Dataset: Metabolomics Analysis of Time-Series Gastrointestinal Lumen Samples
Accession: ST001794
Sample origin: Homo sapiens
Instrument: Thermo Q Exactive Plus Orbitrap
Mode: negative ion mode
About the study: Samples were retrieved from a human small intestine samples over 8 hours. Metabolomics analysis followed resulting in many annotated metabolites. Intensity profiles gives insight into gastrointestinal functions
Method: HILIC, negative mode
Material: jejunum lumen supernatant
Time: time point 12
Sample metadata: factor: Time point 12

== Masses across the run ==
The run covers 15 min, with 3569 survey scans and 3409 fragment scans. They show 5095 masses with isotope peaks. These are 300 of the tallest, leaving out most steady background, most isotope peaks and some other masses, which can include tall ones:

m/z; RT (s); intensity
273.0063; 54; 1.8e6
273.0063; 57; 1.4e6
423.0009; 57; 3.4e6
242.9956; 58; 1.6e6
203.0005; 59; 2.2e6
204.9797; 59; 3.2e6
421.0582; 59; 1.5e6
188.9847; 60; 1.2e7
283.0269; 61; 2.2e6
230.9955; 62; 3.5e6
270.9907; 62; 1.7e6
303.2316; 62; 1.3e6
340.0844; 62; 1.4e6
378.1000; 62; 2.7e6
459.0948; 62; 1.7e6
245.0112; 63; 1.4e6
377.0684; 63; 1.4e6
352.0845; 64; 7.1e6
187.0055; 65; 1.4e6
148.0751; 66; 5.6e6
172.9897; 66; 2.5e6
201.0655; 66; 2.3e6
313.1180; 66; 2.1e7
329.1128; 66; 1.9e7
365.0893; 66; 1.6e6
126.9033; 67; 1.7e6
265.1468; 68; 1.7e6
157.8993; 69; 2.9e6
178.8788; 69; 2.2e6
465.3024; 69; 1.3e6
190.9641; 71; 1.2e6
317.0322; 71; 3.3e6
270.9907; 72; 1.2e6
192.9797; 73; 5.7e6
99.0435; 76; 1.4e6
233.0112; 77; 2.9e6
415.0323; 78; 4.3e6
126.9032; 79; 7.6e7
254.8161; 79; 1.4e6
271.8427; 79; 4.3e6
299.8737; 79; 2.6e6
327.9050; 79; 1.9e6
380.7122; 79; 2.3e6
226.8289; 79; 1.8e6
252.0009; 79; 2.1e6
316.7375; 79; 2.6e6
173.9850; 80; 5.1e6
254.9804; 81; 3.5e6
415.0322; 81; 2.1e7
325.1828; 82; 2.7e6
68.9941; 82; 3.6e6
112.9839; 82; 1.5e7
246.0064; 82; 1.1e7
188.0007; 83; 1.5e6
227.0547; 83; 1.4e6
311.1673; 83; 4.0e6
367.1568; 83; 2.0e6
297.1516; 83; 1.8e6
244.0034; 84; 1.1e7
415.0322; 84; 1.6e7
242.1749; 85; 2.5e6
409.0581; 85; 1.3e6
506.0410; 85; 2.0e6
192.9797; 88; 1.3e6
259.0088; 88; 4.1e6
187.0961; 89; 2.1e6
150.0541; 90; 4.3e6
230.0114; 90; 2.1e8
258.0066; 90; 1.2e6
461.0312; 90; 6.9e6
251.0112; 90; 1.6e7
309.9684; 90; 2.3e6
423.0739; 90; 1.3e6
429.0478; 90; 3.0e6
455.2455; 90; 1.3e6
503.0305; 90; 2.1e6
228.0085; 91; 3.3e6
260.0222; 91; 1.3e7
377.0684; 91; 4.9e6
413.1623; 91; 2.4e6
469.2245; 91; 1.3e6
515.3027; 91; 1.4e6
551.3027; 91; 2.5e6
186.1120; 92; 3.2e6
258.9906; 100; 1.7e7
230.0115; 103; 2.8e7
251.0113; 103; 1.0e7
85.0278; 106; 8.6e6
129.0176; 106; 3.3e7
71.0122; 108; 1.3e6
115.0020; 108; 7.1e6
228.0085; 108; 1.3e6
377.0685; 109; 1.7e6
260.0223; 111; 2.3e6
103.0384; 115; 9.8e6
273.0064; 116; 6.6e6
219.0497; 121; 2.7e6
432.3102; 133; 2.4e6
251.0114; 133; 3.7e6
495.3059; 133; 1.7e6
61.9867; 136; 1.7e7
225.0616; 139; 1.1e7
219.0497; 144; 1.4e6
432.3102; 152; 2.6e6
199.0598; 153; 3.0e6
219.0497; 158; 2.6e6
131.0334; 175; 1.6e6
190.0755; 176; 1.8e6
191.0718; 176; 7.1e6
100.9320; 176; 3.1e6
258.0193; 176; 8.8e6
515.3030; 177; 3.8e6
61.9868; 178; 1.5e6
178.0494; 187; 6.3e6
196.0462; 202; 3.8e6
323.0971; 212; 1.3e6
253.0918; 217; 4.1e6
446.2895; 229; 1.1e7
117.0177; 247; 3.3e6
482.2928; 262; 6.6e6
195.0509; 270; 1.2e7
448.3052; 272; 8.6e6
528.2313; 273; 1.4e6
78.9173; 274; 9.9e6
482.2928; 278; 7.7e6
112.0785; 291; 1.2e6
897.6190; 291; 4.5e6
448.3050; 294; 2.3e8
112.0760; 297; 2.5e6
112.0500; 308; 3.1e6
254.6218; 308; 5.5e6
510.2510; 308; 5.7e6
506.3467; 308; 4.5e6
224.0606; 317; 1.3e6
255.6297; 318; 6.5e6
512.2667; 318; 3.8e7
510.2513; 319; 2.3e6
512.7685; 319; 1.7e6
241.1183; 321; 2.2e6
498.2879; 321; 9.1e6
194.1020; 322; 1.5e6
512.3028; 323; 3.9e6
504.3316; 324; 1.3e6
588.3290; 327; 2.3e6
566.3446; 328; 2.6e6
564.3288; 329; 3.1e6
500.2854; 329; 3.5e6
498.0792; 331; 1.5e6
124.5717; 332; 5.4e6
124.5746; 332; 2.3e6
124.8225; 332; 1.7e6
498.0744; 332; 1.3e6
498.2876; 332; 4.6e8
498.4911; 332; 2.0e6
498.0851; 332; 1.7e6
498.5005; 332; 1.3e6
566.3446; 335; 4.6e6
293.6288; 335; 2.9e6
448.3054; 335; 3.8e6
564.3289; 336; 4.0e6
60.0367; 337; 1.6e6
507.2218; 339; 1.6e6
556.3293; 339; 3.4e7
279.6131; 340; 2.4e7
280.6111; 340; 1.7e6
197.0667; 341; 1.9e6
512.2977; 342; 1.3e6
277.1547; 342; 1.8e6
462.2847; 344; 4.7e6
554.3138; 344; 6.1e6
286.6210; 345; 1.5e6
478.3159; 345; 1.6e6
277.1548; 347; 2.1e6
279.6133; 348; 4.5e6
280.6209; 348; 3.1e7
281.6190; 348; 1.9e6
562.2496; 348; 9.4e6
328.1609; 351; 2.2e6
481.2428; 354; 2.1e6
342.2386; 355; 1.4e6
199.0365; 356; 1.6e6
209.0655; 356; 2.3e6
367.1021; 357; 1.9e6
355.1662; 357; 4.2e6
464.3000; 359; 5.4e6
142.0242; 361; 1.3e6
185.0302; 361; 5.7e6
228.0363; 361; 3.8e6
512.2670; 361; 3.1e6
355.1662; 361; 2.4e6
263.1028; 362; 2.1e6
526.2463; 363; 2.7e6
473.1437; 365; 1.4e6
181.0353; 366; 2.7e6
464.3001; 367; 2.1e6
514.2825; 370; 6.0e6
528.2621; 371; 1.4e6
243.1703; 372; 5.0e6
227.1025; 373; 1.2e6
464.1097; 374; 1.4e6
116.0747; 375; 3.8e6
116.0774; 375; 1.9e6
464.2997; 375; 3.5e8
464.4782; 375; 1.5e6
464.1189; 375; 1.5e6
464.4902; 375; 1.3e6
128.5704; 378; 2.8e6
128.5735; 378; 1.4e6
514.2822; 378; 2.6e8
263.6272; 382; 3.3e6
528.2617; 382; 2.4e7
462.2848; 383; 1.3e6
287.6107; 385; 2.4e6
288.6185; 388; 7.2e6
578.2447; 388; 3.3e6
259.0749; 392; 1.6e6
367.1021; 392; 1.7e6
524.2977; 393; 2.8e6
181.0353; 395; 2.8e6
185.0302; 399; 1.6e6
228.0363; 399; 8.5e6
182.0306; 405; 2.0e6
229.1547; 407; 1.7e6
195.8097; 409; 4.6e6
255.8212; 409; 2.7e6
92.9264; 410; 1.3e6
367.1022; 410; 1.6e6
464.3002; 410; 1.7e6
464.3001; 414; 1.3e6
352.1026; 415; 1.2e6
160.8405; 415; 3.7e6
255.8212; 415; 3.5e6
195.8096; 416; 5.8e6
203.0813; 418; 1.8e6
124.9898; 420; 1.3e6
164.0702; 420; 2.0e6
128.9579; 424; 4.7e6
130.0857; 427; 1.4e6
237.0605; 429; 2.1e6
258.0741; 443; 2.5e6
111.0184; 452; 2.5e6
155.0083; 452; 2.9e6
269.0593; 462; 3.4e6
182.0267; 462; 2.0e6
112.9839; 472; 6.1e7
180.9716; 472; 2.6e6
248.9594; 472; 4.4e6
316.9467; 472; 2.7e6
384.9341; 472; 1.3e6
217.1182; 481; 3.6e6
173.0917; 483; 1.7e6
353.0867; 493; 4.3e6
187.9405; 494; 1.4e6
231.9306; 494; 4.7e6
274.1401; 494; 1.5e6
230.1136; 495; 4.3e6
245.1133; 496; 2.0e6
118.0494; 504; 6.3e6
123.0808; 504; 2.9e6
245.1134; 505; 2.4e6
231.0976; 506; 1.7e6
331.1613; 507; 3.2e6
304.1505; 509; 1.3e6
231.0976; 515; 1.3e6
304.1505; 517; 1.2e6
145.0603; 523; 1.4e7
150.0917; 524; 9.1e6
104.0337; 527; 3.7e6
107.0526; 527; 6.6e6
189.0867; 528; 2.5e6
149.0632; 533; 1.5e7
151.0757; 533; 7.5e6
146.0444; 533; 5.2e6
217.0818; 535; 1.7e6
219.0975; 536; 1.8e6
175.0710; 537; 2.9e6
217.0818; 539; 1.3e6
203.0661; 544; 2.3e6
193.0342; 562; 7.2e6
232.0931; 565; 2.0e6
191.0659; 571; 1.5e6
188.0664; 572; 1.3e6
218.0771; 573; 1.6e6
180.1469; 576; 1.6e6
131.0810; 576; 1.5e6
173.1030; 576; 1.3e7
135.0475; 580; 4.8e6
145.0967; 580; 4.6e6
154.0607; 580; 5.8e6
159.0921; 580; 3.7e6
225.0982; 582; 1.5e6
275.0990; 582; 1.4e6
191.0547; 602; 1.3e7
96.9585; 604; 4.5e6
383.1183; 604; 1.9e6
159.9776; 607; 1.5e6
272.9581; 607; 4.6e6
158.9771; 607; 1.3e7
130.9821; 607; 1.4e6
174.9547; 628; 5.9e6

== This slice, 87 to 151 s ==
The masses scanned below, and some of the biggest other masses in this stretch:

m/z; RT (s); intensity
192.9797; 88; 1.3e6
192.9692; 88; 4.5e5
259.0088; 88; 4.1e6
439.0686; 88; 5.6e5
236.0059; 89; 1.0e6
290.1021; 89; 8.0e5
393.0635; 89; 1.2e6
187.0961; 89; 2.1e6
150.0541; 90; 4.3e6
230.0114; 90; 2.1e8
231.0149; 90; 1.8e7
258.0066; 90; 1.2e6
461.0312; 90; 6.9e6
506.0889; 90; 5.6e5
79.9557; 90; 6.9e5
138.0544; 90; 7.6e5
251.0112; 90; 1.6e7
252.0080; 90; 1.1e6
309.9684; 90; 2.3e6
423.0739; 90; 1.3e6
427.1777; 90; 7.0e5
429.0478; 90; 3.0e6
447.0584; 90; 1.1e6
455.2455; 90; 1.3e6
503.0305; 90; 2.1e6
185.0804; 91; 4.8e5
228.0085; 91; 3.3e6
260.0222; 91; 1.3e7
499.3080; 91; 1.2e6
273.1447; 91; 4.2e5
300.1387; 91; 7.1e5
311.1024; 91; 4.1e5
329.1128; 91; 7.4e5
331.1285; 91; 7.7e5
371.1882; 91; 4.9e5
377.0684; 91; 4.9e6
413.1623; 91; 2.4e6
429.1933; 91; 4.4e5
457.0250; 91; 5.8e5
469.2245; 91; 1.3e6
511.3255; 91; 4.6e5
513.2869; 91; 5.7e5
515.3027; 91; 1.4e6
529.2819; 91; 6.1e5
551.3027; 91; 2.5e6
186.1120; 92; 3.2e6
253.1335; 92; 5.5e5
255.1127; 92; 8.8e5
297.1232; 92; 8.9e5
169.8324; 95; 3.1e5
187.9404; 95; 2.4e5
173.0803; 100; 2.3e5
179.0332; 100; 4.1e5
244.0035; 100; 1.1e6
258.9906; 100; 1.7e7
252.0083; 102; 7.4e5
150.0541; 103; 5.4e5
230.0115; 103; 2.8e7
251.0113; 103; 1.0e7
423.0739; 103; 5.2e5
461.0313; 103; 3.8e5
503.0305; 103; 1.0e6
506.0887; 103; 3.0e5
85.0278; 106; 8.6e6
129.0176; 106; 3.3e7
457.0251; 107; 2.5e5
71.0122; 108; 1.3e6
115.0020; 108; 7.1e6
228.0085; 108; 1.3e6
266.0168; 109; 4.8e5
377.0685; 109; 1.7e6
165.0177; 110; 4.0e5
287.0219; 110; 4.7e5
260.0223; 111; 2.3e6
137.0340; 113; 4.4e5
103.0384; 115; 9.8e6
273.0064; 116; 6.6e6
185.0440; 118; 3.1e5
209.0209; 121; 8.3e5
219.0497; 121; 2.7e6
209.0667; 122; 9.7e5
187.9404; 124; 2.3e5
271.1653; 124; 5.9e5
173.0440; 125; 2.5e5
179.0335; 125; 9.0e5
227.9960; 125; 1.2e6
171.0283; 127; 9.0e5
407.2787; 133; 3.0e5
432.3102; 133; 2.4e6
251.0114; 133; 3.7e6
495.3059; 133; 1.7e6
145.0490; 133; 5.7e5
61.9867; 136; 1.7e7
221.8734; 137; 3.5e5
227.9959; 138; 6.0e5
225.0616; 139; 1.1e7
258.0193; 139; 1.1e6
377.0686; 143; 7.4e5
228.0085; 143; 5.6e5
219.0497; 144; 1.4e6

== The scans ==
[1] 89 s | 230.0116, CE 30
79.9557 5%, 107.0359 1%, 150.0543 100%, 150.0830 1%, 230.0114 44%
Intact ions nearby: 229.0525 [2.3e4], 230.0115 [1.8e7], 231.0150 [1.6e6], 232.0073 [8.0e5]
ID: Best structure, with high confidence: Paracetamol sulfate, CC(=O)Nc1ccc(OS(=O)(=O)O)cc1 (C8H9NO5S, [M-H]-). Estimated probability 0.96.
Chance of each structure for C8H9NO5S [M-H]-: Paracetamol sulfate, CC(=O)Nc1ccc(OS(=O)(=O)O)cc1, p=0.96 | not listed, p=0.04
Annotated peaks: 230.0114 C8H8NO5S- (precursor) | 150.0543 C8H8NO2- (SO3 lost)

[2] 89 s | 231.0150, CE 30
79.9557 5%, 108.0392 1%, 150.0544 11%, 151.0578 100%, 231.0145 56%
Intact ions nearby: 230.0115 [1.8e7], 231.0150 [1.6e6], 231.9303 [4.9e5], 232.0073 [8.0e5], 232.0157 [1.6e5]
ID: Composition C8H8NO5S-; not identified further. What was isolated is the M+1 isotope of that ion.

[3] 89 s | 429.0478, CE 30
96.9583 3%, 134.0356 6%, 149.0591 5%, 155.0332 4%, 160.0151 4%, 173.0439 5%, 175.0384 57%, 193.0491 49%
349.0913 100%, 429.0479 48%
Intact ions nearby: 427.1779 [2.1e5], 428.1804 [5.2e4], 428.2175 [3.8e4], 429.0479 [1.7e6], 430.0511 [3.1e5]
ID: Likely formula C17H18O11S ([M-H]-, ion C17H17O11S-). Estimated probability 0.98. Likely class: Cinnamic acids and derivatives.
Chance of each structure for C17H18O11S [M-H]-: COc1cc(C=CC(=O)OC2CC3(O)CC(OC3=O)C2O)ccc1OS(=O)(=O)O (in silico), p=0.13 | COc1cc(C=CC(=O)OC2C(O)CC3(O)CC2OC3=O)ccc1OS(=O)(=O)O (in silico), p=0.04 | COc1cc(C=CC(=O)OC2CC(C(=O)O)=CC(O)C2OS(=O)(=O)O)ccc1O (in silico), p=0.03 | not listed, p=0.80
Annotated peaks: 429.0479 C17H17O11S- (precursor) | 193.0491 C10H9O4- | 175.0384 C10H7O3- | 173.0439 C7H9O5- | 155.0332 C7H7O4- | 149.0591 C9H9O2-

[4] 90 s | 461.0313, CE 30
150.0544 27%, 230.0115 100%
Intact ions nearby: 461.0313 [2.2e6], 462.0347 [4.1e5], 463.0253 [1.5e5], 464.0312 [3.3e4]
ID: Comes out with scan 1, and together they fit one molecule, C8H9NO5S, as [M-H]- there and [2M-H]- here. So this ion is probably C16H17N2O10S2-.
Annotated peaks: 230.0115 C8H8NO5S- | 150.0544 C8H8NO2-

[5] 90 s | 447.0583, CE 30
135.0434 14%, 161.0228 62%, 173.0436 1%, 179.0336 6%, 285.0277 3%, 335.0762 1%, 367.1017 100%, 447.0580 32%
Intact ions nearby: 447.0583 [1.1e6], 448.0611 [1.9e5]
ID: Likely formula C17H20O12S ([M-H]-, ion C17H19O12S-).

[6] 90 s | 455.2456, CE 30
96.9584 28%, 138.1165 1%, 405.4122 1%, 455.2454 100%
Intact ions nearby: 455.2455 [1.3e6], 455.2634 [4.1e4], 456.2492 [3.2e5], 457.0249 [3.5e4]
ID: [M-H]- of C24H40O6S; a weak lead is SLCA - Sulfolithocholic acid, CC(CCC(=O)O)C1CCC2C3CCC4CC(OS(=O)(=O)O)CCC4(C)C3CCC12C or something close to it. Estimated probability 0.64.
Chance of each structure for C24H40O6S [M-H]-: SLCA - Sulfolithocholic acid, CC(CCC(=O)O)C1CCC2C3CCC4CC(OS(=O)(=O)O)CCC4(C)C3CCC12C, p=0.43 | not listed, p=0.57
Annotated peaks: 455.2454 C24H39O6S- (precursor) | 96.9584 HO4S-

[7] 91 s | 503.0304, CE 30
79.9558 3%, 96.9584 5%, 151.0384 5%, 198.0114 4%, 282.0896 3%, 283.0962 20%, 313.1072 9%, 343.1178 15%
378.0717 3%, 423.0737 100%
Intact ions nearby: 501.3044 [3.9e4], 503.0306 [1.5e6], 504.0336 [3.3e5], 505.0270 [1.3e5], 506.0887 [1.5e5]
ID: Composition C19H19O12S2-; not identified further.

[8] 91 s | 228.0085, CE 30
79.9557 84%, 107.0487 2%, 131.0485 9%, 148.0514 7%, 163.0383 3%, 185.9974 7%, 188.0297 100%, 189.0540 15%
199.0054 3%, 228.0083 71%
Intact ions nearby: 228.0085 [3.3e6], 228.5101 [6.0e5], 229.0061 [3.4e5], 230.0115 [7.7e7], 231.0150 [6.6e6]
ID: Likely multiply charged ion. This ion alone may not settle the call. Estimated probability 0.90.

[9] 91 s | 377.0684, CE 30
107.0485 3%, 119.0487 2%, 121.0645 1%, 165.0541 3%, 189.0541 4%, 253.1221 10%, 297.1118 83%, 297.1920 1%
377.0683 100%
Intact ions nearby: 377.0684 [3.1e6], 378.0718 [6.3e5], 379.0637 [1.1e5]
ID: Likely formula C18H18O7S ([M-H]-, ion C18H17O7S-).

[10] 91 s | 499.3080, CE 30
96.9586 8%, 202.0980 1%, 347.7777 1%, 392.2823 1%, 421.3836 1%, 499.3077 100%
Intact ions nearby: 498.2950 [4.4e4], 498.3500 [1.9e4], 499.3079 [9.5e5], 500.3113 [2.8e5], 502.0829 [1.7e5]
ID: Likely formula C27H48O6S ([M-H]-, ion C27H47O6S-). Estimated probability 0.74. Likely class: Steroids and steroid derivatives.
Chance of each structure for C27H48O6S [M-H]-: CC(C)CCCC(C)C1CCC2C3CC(O)C4(O)CC(OS(=O)(=O)O)CCC4(C)C3CCC12C, p=0.27 | CC(C)C(CCC(C)C1CCC2C3C(O)CC4CC(O)CCC4(C)C3CCC12C)OS(=O)(=O)O, p=0.08 | CCC1C(O)C2C3CCC(C(C)CCC(C)OS(=O)(=O)O)C3(C)CCC2C2(C)CCC(O)CC12, p=0.06 | CC(CCC(O)(OS(=O)(=O)O)C(C)C)C1CCC2C3C(O)CC4CCCCC4(C)C3CCC12C, p=0.06 | CC(C)C(CCC(C)C1CCC2C3CCC4C(O)CC(O)CC4(C)C3CCC12C)OS(=O)(=O)O, p=0.04 | not listed, p=0.49
Annotated peaks: 499.3077 C27H47O6S- (precursor) | 202.0980 C13H14O2-• | 96.9586 HO4S-

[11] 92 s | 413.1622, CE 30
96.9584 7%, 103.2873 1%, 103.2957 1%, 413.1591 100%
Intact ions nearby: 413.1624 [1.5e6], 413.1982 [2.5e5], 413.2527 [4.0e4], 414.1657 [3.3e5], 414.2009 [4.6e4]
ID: Tentatively dehydroepiandrosterone sulfate, CC12CCC3C(CC=C4CC(OS(=O)(=O)O)CCC43C)C1CCC2=O (C19H28O5S, [M+HCOO]-). Estimated probability 0.54. Likely class: Steroids and steroid derivatives. This ion alone may not settle the call.
Annotated peaks: 413.1591 C20H29O7S- (precursor) | 96.9584 HO4S-

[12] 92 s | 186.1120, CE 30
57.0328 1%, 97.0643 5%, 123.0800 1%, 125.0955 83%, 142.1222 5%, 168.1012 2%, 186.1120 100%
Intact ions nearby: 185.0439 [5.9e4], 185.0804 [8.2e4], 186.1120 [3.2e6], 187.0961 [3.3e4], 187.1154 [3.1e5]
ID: Tentatively 9-amino-9-oxononanoic acid, NC(=O)CCCCCCCC(=O)O (C9H17NO3, [M-H]-). Estimated probability 0.62. Likely class: Fatty Acyls.
Chance of each structure for C9H17NO3 [M-H]-: 9-amino-9-oxononanoic acid, NC(=O)CCCCCCCC(=O)O, p=0.62 | 8-amino-2-methyl-8-oxooctanoic acid, CC(CCCCCC(N)=O)C(=O)O, p=0.04 | not listed, p=0.34
Annotated peaks: 186.1120 C9H16NO3- (precursor) | 142.1222 C8H16NO- (CO2 lost) | 125.0955 C8H13O- (CH3NO2 lost) | 97.0643 C6H9O- (C3H7NO2 lost)

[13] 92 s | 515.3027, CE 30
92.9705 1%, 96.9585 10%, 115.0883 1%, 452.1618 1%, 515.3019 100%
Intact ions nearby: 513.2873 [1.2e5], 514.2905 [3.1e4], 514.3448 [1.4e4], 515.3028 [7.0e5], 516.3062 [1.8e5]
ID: Tentative composition C27H47O7S-. Estimated probability 0.52. Likely class: Steroids and steroid derivatives.
Annotated peaks: 515.3019 C27H47O7S- (precursor) | 96.9585 HO4S-

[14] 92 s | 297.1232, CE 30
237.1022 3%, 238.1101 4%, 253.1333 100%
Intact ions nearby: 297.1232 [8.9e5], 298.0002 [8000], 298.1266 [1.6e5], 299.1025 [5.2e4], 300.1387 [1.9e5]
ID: Likely formula C17H18N2O3 ([M-H]-, ion C17H17N2O3-). Estimated probability 0.88.
Chance of each structure for C17H18N2O3 [M-H]-: 2-[(3-tert-butyl-4-hydroxyphenyl)diazenyl]benzoic acid, CC(C)(C)c1cc(N=Nc2ccccc2C(=O)O)ccc1O, p=0.12 | not listed, p=0.88
Annotated peaks: 253.1333 C16H17N2O- (CO2 lost)

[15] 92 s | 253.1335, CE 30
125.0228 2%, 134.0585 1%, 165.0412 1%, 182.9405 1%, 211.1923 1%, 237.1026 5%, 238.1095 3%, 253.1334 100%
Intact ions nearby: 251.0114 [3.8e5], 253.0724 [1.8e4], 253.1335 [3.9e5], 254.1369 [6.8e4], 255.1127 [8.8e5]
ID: Elutes with scan 14, whose fragments include this mass, so it may be a piece broken off in the ion source. From this scan alone: Tentative composition C16H17N2O-. This scan alone may not settle the call.

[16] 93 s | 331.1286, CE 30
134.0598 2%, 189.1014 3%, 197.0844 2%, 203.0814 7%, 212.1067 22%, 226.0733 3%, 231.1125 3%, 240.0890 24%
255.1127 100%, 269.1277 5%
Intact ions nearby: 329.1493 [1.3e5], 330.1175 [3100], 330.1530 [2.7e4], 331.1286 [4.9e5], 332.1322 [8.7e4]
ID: Tentative composition C17H19N2O5-.

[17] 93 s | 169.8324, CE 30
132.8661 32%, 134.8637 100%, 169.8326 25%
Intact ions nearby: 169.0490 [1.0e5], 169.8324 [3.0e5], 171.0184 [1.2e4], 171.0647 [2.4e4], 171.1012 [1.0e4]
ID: Likely inorganic or metal-containing ion. This scan alone may not settle the call. Estimated probability 0.77.

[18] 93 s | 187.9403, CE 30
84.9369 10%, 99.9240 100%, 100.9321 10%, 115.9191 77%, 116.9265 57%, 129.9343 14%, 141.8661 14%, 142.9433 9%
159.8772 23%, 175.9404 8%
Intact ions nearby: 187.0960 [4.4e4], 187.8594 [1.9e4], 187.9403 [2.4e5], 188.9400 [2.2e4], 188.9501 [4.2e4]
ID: Likely inorganic or metal-containing ion. Estimated probability 0.80.

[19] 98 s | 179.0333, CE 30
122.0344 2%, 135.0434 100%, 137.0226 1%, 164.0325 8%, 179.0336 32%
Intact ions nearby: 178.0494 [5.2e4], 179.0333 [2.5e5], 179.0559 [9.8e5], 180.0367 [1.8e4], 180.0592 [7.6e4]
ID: Likely formula C9H8O4 ([M-H]-, ion C9H7O4-). Estimated probability 0.89. The spectrum may be mixed.
Chance of each structure for C9H8O4 [M-H]-: Caffeic acid, O=C(O)C=Cc1ccc(O)c(O)c1, p=0.11 | not listed, p=0.89
Annotated peaks: 179.0336 C9H7O4- (precursor) | 135.0434 C8H7O2- (CO2 lost)

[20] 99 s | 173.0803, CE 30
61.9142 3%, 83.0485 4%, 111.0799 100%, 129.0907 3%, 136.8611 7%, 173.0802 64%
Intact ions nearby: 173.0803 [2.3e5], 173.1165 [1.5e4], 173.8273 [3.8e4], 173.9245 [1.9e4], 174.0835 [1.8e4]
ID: [M-H]- of C8H14O4, probably Suberic acid, O=C(O)CCCCCCC(=O)O. Estimated probability 0.81. Likely class: Fatty Acyls.
Chance of each structure for C8H14O4 [M-H]-: Suberic acid, O=C(O)CCCCCCC(=O)O, p=0.81 | not listed, p=0.19
Annotated peaks: 173.0802 C8H13O4- (precursor) | 111.0799 C7H11O- (CH2O3 lost) | 83.0485 C5H7O- (C3H6O3 lost)

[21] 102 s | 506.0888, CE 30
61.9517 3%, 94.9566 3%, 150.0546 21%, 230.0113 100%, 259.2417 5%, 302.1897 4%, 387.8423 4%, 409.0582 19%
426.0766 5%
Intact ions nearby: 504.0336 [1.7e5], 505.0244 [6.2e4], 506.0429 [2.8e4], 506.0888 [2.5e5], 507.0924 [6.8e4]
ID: Tentative formulas, best first: C26H20NO8S- 0.11.

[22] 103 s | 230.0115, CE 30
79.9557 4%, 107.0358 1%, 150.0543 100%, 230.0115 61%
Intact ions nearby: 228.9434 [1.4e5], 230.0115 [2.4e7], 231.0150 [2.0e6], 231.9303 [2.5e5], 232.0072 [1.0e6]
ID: Best structure, with high confidence: Paracetamol sulfate, CC(=O)Nc1ccc(OS(=O)(=O)O)cc1 (C8H9NO5S, [M-H]-). Estimated probability 0.96.
Chance of each structure for C8H9NO5S [M-H]-: Paracetamol sulfate, CC(=O)Nc1ccc(OS(=O)(=O)O)cc1, p=0.96 | not listed, p=0.04
Annotated peaks: 230.0115 C8H8NO5S- (precursor) | 150.0543 C8H8NO2- (SO3 lost)

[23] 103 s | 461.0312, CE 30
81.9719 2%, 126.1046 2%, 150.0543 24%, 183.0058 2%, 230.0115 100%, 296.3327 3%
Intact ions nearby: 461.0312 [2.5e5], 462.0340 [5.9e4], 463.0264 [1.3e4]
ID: Appears at about the same time as scan 22, and together they fit one molecule, C8H9NO5S, as [M-H]- there and [2M-H]- here. So this ion is probably C16H17N2O10S2-.
Annotated peaks: 230.0115 C8H8NO5S- | 150.0543 C8H8NO2-

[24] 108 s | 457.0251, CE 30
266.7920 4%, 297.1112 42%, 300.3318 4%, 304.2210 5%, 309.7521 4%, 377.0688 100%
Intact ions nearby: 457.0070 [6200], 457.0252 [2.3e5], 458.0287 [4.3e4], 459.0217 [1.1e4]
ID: Composition C18H17O10S2-; not identified further. This ion alone may not settle the call.

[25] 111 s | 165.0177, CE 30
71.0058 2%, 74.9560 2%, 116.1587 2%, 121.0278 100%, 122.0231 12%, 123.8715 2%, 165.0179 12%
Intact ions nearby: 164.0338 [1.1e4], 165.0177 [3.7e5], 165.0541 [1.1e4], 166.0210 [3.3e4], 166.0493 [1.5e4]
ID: Likely formula C8H6O4 ([M-H]-, ion C8H5O4-). Estimated probability 0.88.
Annotated peaks: 165.0179 C8H5O4- (precursor) | 121.0278 C7H5O2- (CO2 lost)

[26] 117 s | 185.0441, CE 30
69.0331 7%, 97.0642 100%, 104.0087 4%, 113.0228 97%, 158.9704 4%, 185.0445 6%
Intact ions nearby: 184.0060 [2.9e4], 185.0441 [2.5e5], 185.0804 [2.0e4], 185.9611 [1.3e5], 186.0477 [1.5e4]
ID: Likely formula C8H10O5 ([M-H]-, ion C8H9O5-). Estimated probability 0.85.
Chance of each structure for C8H10O5 [M-H]-: 3-(2,6-dioxooxan-3-yl)propanoic acid, O=C(O)CCC1CCC(=O)OC1=O, p=0.16 | not listed, p=0.84
Annotated peaks: 185.0445 C8H9O5- (precursor) | 113.0228 C5H5O3- (C3H4O2 lost) | 97.0642 C6H9O- (C2O4 lost) | 69.0331 C4H5O- (C4H4O4 lost)

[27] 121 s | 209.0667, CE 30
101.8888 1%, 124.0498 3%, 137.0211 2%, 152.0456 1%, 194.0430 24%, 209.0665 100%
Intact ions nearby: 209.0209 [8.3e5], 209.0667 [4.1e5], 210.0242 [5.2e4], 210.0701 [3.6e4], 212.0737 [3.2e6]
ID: [M-H]- of C8H10N4O3, probably 1,3,7-trimethyluric acid, Cn1c(=O)c2c(nc(O)n2C)n(C)c1=O. Estimated probability 0.75. Likely class: Imidazopyrimidines. The spectrum may be mixed.
Chance of each structure for C8H10N4O3 [M-H]-: 1,3,7-trimethyluric acid, Cn1c(=O)c2c(nc(O)n2C)n(C)c1=O, p=0.75 | 1,7,9-trimethyl-3H-purine-2,6,8-trione, Cn1c(=O)[nH]c2c(c1=O)n(C)c(=O)n2C, p=0.04 | 1,3,9-trimethyluric acid, Cn1c(=O)c2[nH]c(=O)n(C)c2n(C)c1=O, p=0.03 | not listed, p=0.18
Annotated peaks: 209.0665 C8H9N4O3- (precursor) | 194.0430 C7H6N4O3-• | 124.0498 C5H6N3O- (C3H3NO2 lost)

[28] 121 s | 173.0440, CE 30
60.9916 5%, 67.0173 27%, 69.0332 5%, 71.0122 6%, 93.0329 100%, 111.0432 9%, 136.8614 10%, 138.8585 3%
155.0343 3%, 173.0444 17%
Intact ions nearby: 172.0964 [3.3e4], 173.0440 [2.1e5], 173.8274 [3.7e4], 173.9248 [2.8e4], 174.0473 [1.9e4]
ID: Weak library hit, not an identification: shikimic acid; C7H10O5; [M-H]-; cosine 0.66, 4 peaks.

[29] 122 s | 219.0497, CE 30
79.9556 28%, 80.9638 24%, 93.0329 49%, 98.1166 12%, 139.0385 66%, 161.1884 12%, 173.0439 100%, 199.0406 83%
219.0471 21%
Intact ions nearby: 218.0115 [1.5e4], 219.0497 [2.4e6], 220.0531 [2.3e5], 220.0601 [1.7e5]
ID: Tentative composition C8H11O7-. Estimated probability 0.67.
Annotated peaks: 219.0471 C8H11O7- (precursor) | 173.0439 C7H9O5- (CH2O2 lost) | 139.0385 C7H7O3- (CH4O4 lost) | 93.0329 C6H5O- (C2H6O6 lost)

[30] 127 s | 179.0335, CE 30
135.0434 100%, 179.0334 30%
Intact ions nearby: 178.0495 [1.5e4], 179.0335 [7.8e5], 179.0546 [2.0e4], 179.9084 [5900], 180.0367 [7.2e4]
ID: Likely formula C9H8O4 ([M-H]-, ion C9H7O4-). This scan alone may not settle the call. Estimated probability 0.85.
Chance of each structure for C9H8O4 [M-H]-: Caffeic acid, O=C(O)C=Cc1ccc(O)c(O)c1, p=0.28 | COC(=O)c1ccc(C(=O)O)cc1, p=0.05 | 2,3-Dihydroxycinnamic acid, O=C(O)C=Cc1cccc(O)c1O, p=0.05 | not listed, p=0.62
Annotated peaks: 179.0334 C9H7O4- (precursor) | 135.0434 C8H7O2- (CO2 lost)

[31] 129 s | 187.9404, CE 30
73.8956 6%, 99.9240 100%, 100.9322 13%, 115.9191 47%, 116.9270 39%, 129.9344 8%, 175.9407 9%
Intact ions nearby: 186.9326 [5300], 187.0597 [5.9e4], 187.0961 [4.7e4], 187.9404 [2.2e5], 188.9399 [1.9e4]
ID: Likely inorganic or metal-containing ion. Estimated probability 0.80.

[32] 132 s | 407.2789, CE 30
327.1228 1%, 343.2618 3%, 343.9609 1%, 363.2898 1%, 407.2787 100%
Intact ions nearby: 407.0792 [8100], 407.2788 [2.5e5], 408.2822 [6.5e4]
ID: [M-H]- of C24H40O5; probably cholic acid, CC(CCC(=O)O)C1CCC2C3C(O)CC4CC(O)CCC4(C)C3CC(O)C12C or a near isomer. Estimated probability 0.81. Likely class: Steroids and steroid derivatives.
Chance of each structure for C24H40O5 [M-H]-: cholic acid, CC(CCC(=O)O)C1CCC2C3C(O)CC4CC(O)CCC4(C)C3CC(O)C12C, p=0.39 | 1,3,12-Trihydroxycholan-24-oic acid, CC(CCC(=O)O)C1CCC2C3CCC4CC(O)CC(O)C4(C)C3CC(O)C12C, p=0.10 | CC(CCC(=O)O)C1CCC2C3CCC(CC(=O)O)C(C)(CCO)C3CCC12C, p=0.05 | 3alpha,11beta,12beta-Trihydroxy-5beta-cholan-24-oic Acid, CC(CCC(=O)O)C1CCC2C3CCC4CC(O)CCC4(C)C3C(O)C(O)C12C, p=0.04 | 1beta,3alpha,7alpha-Trihydroxy-5beta-cholan-24-oic Acid, CC(CCC(=O)O)C1CCC2C3C(O)CC4CC(O)CC(O)C4(C)C3CCC12C, p=0.03 | not listed, p=0.39
Annotated peaks: 407.2787 C24H39O5- (precursor) | 343.2618 C23H35O2- (CH2O2 + H2O lost)

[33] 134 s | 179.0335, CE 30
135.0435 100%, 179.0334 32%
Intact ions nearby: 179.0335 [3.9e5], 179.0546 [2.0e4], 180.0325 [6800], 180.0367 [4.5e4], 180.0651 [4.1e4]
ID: Likely formula C9H8O4 ([M-H]-, ion C9H7O4-). This scan alone may not settle the call. Estimated probability 0.85.
Chance of each structure for C9H8O4 [M-H]-: Caffeic acid, O=C(O)C=Cc1ccc(O)c(O)c1, p=0.28 | COC(=O)c1ccc(C(=O)O)cc1, p=0.05 | 2,3-Dihydroxycinnamic acid, O=C(O)C=Cc1cccc(O)c1O, p=0.05 | not listed, p=0.62
Annotated peaks: 179.0334 C9H7O4- (precursor) | 135.0435 C8H7O2- (CO2 lost)

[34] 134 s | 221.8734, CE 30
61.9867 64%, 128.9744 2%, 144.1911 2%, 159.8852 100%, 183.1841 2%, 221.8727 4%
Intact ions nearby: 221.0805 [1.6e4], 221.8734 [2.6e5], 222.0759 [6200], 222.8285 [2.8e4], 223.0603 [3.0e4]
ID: Likely inorganic or metal-containing ion. Estimated probability 0.65.

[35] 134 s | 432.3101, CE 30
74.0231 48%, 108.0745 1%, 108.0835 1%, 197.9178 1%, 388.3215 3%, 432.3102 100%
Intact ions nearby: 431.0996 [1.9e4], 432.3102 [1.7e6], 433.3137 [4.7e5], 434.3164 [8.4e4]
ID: [M-H]- of C26H43NO4; probably Glycolithocholic acid, CC(CCC(=O)NCC(=O)O)C1CCC2C3CCC4CC(O)CCC4(C)C3CCC12C or a near isomer. Estimated probability 0.75. Likely class: Steroids and steroid derivatives.
Chance of each structure for C26H43NO4 [M-H]-: Glycolithocholic acid, CC(CCC(=O)NCC(=O)O)C1CCC2C3CCC4CC(O)CCC4(C)C3CCC12C, p=0.21 | CC(CC(O)C(=O)NCC(=O)O)C1CCC2C3CCC4CCCCC4(C)C3CCC12C, p=0.07 | not listed, p=0.72
Annotated peaks: 432.3102 C26H42NO4- (precursor) | 74.0231 C2H4NO2-

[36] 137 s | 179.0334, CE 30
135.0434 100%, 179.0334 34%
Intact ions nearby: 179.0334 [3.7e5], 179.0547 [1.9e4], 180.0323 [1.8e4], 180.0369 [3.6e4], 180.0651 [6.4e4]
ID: Likely formula C9H8O4 ([M-H]-, ion C9H7O4-). This scan alone may not settle the call. Estimated probability 0.85.
Chance of each structure for C9H8O4 [M-H]-: Caffeic acid, O=C(O)C=Cc1ccc(O)c(O)c1, p=0.28 | COC(=O)c1ccc(C(=O)O)cc1, p=0.05 | 2,3-Dihydroxycinnamic acid, O=C(O)C=Cc1cccc(O)c1O, p=0.05 | not listed, p=0.62
Annotated peaks: 179.0334 C9H7O4- (precursor) | 135.0434 C8H7O2- (CO2 lost)

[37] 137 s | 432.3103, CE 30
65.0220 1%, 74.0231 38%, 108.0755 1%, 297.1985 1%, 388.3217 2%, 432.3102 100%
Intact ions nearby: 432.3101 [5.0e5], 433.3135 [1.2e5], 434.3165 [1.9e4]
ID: [M-H]- of C26H43NO4, probably Glycolithocholic acid, CC(CCC(=O)NCC(=O)O)C1CCC2C3CCC4CC(O)CCC4(C)C3CCC12C. Estimated probability 0.74. Likely class: Steroids and steroid derivatives.
Chance of each structure for C26H43NO4 [M-H]-: Glycolithocholic acid, CC(CCC(=O)NCC(=O)O)C1CCC2C3CCC4CC(O)CCC4(C)C3CCC12C, p=0.74 | not listed, p=0.26
Annotated peaks: 432.3102 C26H42NO4- (precursor) | 74.0231 C2H4NO2- glycinate

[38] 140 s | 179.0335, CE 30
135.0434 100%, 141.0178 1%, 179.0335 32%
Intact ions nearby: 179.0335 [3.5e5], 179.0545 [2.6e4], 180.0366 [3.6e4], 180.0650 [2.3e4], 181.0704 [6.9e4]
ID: Likely formula C9H8O4 ([M-H]-, ion C9H7O4-). This scan alone may not settle the call. Estimated probability 0.91.
Chance of each structure for C9H8O4 [M-H]-: Caffeic acid, O=C(O)C=Cc1ccc(O)c(O)c1, p=0.31 | Umbellic acid, O=C(O)C=Cc1ccc(O)cc1O, p=0.05 | 2,5-Dihydroxycinnamic acid, O=C(O)C=Cc1cc(O)ccc1O, p=0.03 | 2,3-Dihydroxycinnamic acid, O=C(O)C=Cc1cccc(O)c1O, p=0.03 | not listed, p=0.58
Annotated peaks: 179.0335 C9H7O4- (precursor) | 135.0434 C8H7O2- (CO2 lost)

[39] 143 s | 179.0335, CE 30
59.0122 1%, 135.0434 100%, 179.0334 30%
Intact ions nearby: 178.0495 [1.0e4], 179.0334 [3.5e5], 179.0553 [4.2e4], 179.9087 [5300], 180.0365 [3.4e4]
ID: Likely formula C9H8O4 ([M-H]-, ion C9H7O4-). This scan alone may not settle the call. Estimated probability 0.91.
Chance of each structure for C9H8O4 [M-H]-: Caffeic acid, O=C(O)C=Cc1ccc(O)c(O)c1, p=0.31 | Umbellic acid, O=C(O)C=Cc1ccc(O)cc1O, p=0.05 | 2,5-Dihydroxycinnamic acid, O=C(O)C=Cc1cc(O)ccc1O, p=0.03 | 2,3-Dihydroxycinnamic acid, O=C(O)C=Cc1cccc(O)c1O, p=0.03 | not listed, p=0.58
Annotated peaks: 179.0334 C9H7O4- (precursor) | 135.0434 C8H7O2- (CO2 lost)

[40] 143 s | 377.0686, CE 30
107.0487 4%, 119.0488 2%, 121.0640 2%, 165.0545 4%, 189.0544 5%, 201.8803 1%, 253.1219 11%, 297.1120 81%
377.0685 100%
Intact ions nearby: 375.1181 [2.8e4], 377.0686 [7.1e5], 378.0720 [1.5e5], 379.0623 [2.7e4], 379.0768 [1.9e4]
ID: Likely formula C18H18O7S ([M-H]-, ion C18H17O7S-).

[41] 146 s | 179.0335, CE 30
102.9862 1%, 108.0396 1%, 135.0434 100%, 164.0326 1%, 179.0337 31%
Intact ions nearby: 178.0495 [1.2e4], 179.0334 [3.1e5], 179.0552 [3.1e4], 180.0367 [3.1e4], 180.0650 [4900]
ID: Likely formula C9H8O4 ([M-H]-, ion C9H7O4-). Estimated probability 0.89.
Annotated peaks: 179.0337 C9H7O4- (precursor) | 135.0434 C8H7O2- (CO2 lost)

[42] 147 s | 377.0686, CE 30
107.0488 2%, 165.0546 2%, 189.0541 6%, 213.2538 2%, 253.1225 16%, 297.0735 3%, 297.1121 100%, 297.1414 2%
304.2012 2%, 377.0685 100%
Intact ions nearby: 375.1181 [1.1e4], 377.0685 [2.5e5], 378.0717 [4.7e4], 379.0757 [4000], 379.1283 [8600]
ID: Likely formula C18H18O7S ([M-H]-, ion C18H17O7S-).

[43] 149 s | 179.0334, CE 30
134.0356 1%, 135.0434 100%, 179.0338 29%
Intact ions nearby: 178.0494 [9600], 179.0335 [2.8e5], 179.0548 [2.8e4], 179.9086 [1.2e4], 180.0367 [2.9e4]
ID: Likely formula C9H8O4 ([M-H]-, ion C9H7O4-). This scan alone may not settle the call. Estimated probability 0.91.
Chance of each structure for C9H8O4 [M-H]-: Caffeic acid, O=C(O)C=Cc1ccc(O)c(O)c1, p=0.31 | Umbellic acid, O=C(O)C=Cc1ccc(O)cc1O, p=0.05 | 2,5-Dihydroxycinnamic acid, O=C(O)C=Cc1cc(O)ccc1O, p=0.03 | 2,3-Dihydroxycinnamic acid, O=C(O)C=Cc1cccc(O)c1O, p=0.03 | not listed, p=0.58
Annotated peaks: 179.0338 C9H7O4- (precursor) | 135.0434 C8H7O2- (CO2 lost)

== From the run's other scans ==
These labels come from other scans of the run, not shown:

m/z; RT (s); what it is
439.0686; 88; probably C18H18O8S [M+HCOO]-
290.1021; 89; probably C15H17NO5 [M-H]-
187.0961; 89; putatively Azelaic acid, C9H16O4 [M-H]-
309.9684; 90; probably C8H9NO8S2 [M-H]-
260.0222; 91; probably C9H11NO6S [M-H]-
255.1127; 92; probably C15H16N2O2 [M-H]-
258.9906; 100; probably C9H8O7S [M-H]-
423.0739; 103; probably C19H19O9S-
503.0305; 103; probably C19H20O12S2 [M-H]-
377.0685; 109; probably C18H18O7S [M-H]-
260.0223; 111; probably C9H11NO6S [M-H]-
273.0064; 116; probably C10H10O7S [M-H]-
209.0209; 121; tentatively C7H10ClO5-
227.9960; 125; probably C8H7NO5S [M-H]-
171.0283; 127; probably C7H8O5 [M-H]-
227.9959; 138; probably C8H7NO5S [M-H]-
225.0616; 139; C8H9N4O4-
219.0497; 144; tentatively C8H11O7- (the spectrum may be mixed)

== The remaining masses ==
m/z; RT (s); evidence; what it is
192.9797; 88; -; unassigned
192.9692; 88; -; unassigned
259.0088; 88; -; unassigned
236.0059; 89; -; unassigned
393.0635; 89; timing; probably [M-H]- of the molecule that gives 439.0686 (C18H18O8S)
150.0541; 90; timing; probably an in-source fragment of the molecule that gives 230.0114 (Paracetamol sulfate)
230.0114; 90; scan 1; Paracetamol sulfate, C8H9NO5S [M-H]-
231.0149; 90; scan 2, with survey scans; probably an isotope peak of 230.0114
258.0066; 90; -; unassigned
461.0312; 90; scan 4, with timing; probably [2M-H]- of the molecule that gives 230.0114 (Paracetamol sulfate)
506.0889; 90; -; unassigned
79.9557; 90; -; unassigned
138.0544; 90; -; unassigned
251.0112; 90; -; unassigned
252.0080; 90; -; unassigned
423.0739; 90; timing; probably [M+HCOO]- of the molecule that gives 377.0684 (C18H18O7S)
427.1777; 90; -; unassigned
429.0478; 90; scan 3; probably C17H18O11S [M-H]-
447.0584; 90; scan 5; probably C17H20O12S [M-H]-
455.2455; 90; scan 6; tentatively SLCA - Sulfolithocholic acid or an isomer, C24H40O6S [M-H]-
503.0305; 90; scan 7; probably C19H19O12S2-
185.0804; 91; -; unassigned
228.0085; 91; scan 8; probably a multiply charged ion
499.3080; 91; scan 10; probably C27H48O6S [M-H]-
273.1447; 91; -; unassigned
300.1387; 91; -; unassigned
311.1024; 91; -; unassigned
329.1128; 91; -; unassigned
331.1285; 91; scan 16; tentatively C17H19N2O5-
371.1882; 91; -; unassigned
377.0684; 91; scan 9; probably C18H18O7S [M-H]-
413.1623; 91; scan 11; tentatively dehydroepiandrosterone sulfate, C19H28O5S [M+HCOO]-
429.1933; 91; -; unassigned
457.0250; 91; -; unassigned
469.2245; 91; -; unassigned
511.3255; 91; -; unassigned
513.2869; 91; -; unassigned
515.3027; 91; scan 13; tentatively C27H47O7S-
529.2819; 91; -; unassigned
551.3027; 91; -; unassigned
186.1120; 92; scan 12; tentatively 9-amino-9-oxononanoic acid, C9H17NO3 [M-H]-
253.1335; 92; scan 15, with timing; C16H17N2O-, probably an in-source fragment of the molecule that gives 297.1232 (C17H18N2O3)
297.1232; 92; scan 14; probably C17H18N2O3 [M-H]-
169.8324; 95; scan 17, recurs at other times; probably an inorganic or metal-containing ion (perhaps background, or a peak's tail)
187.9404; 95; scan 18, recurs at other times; probably an inorganic or metal-containing ion (perhaps background, or a peak's tail)
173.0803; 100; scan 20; likely Suberic acid, C8H14O4 [M-H]-
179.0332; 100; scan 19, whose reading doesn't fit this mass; unassigned
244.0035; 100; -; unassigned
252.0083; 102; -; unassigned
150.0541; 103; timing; probably an in-source fragment of the molecule that gives 230.0115 (Paracetamol sulfate)
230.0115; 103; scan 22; Paracetamol sulfate, C8H9NO5S [M-H]-
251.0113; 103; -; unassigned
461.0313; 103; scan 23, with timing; probably [2M-H]- of the molecule that gives 230.0115 (Paracetamol sulfate)
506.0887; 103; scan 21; unassigned
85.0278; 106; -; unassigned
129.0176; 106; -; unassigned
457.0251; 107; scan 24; probably C18H17O10S2-
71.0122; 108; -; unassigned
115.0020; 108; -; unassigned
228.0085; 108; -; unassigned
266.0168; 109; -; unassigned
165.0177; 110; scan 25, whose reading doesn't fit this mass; unassigned
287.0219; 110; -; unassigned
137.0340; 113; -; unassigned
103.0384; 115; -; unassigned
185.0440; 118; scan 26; probably C8H10O5 [M-H]-
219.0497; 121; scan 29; tentatively C8H11O7-
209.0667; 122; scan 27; likely 1,3,7-trimethyluric acid, C8H10N4O3 [M-H]- (the spectrum may be mixed)
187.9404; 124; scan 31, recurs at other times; probably an inorganic or metal-containing ion (perhaps background, or a peak's tail)
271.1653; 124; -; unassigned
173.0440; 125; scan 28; unassigned
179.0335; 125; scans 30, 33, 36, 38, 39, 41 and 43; probably C9H8O4 [M-H]-
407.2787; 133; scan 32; likely cholic acid or an isomer, C24H40O5 [M-H]-
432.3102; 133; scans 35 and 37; likely Glycolithocholic acid or an isomer, C26H43NO4 [M-H]-
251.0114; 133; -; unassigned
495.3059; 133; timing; probably [M+NO3]- of the molecule that gives 432.3102 (likely Glycolithocholic acid or an isomer)
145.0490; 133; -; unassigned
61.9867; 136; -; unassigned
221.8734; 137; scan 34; probably an inorganic or metal-containing ion
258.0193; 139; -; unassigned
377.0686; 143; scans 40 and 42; probably C18H18O7S [M-H]-
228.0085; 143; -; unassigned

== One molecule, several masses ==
- At 88 s, 2 masses probably come from one molecule, C18H18O8S: 439.0686 [M+HCOO]- and 393.0635 [M-H]-.
- At 90 s, 3 masses probably come from one molecule, Paracetamol sulfate (C8H9NO5S): 230.0114 [M-H]-, 461.0312 [2M-H]- and 150.0541 fragment.
- At 91 s, 2 masses probably come from one molecule, C18H18O7S: 377.0684 [M-H]- and 423.0739 [M+HCOO]-.
- At 92 s, 2 masses probably come from one molecule, C17H18N2O3: 297.1232 [M-H]- and 253.1335 fragment.
- At 103 s, 3 masses probably come from one molecule, Paracetamol sulfate (C8H9NO5S): 230.0115 [M-H]-, 461.0313 [2M-H]- and 150.0541 fragment.
- At 133 s, 2 masses probably come from one molecule, likely Glycolithocholic acid or an isomer (C26H43NO4): 432.3102 [M-H]- and 495.3059 [M+NO3]-.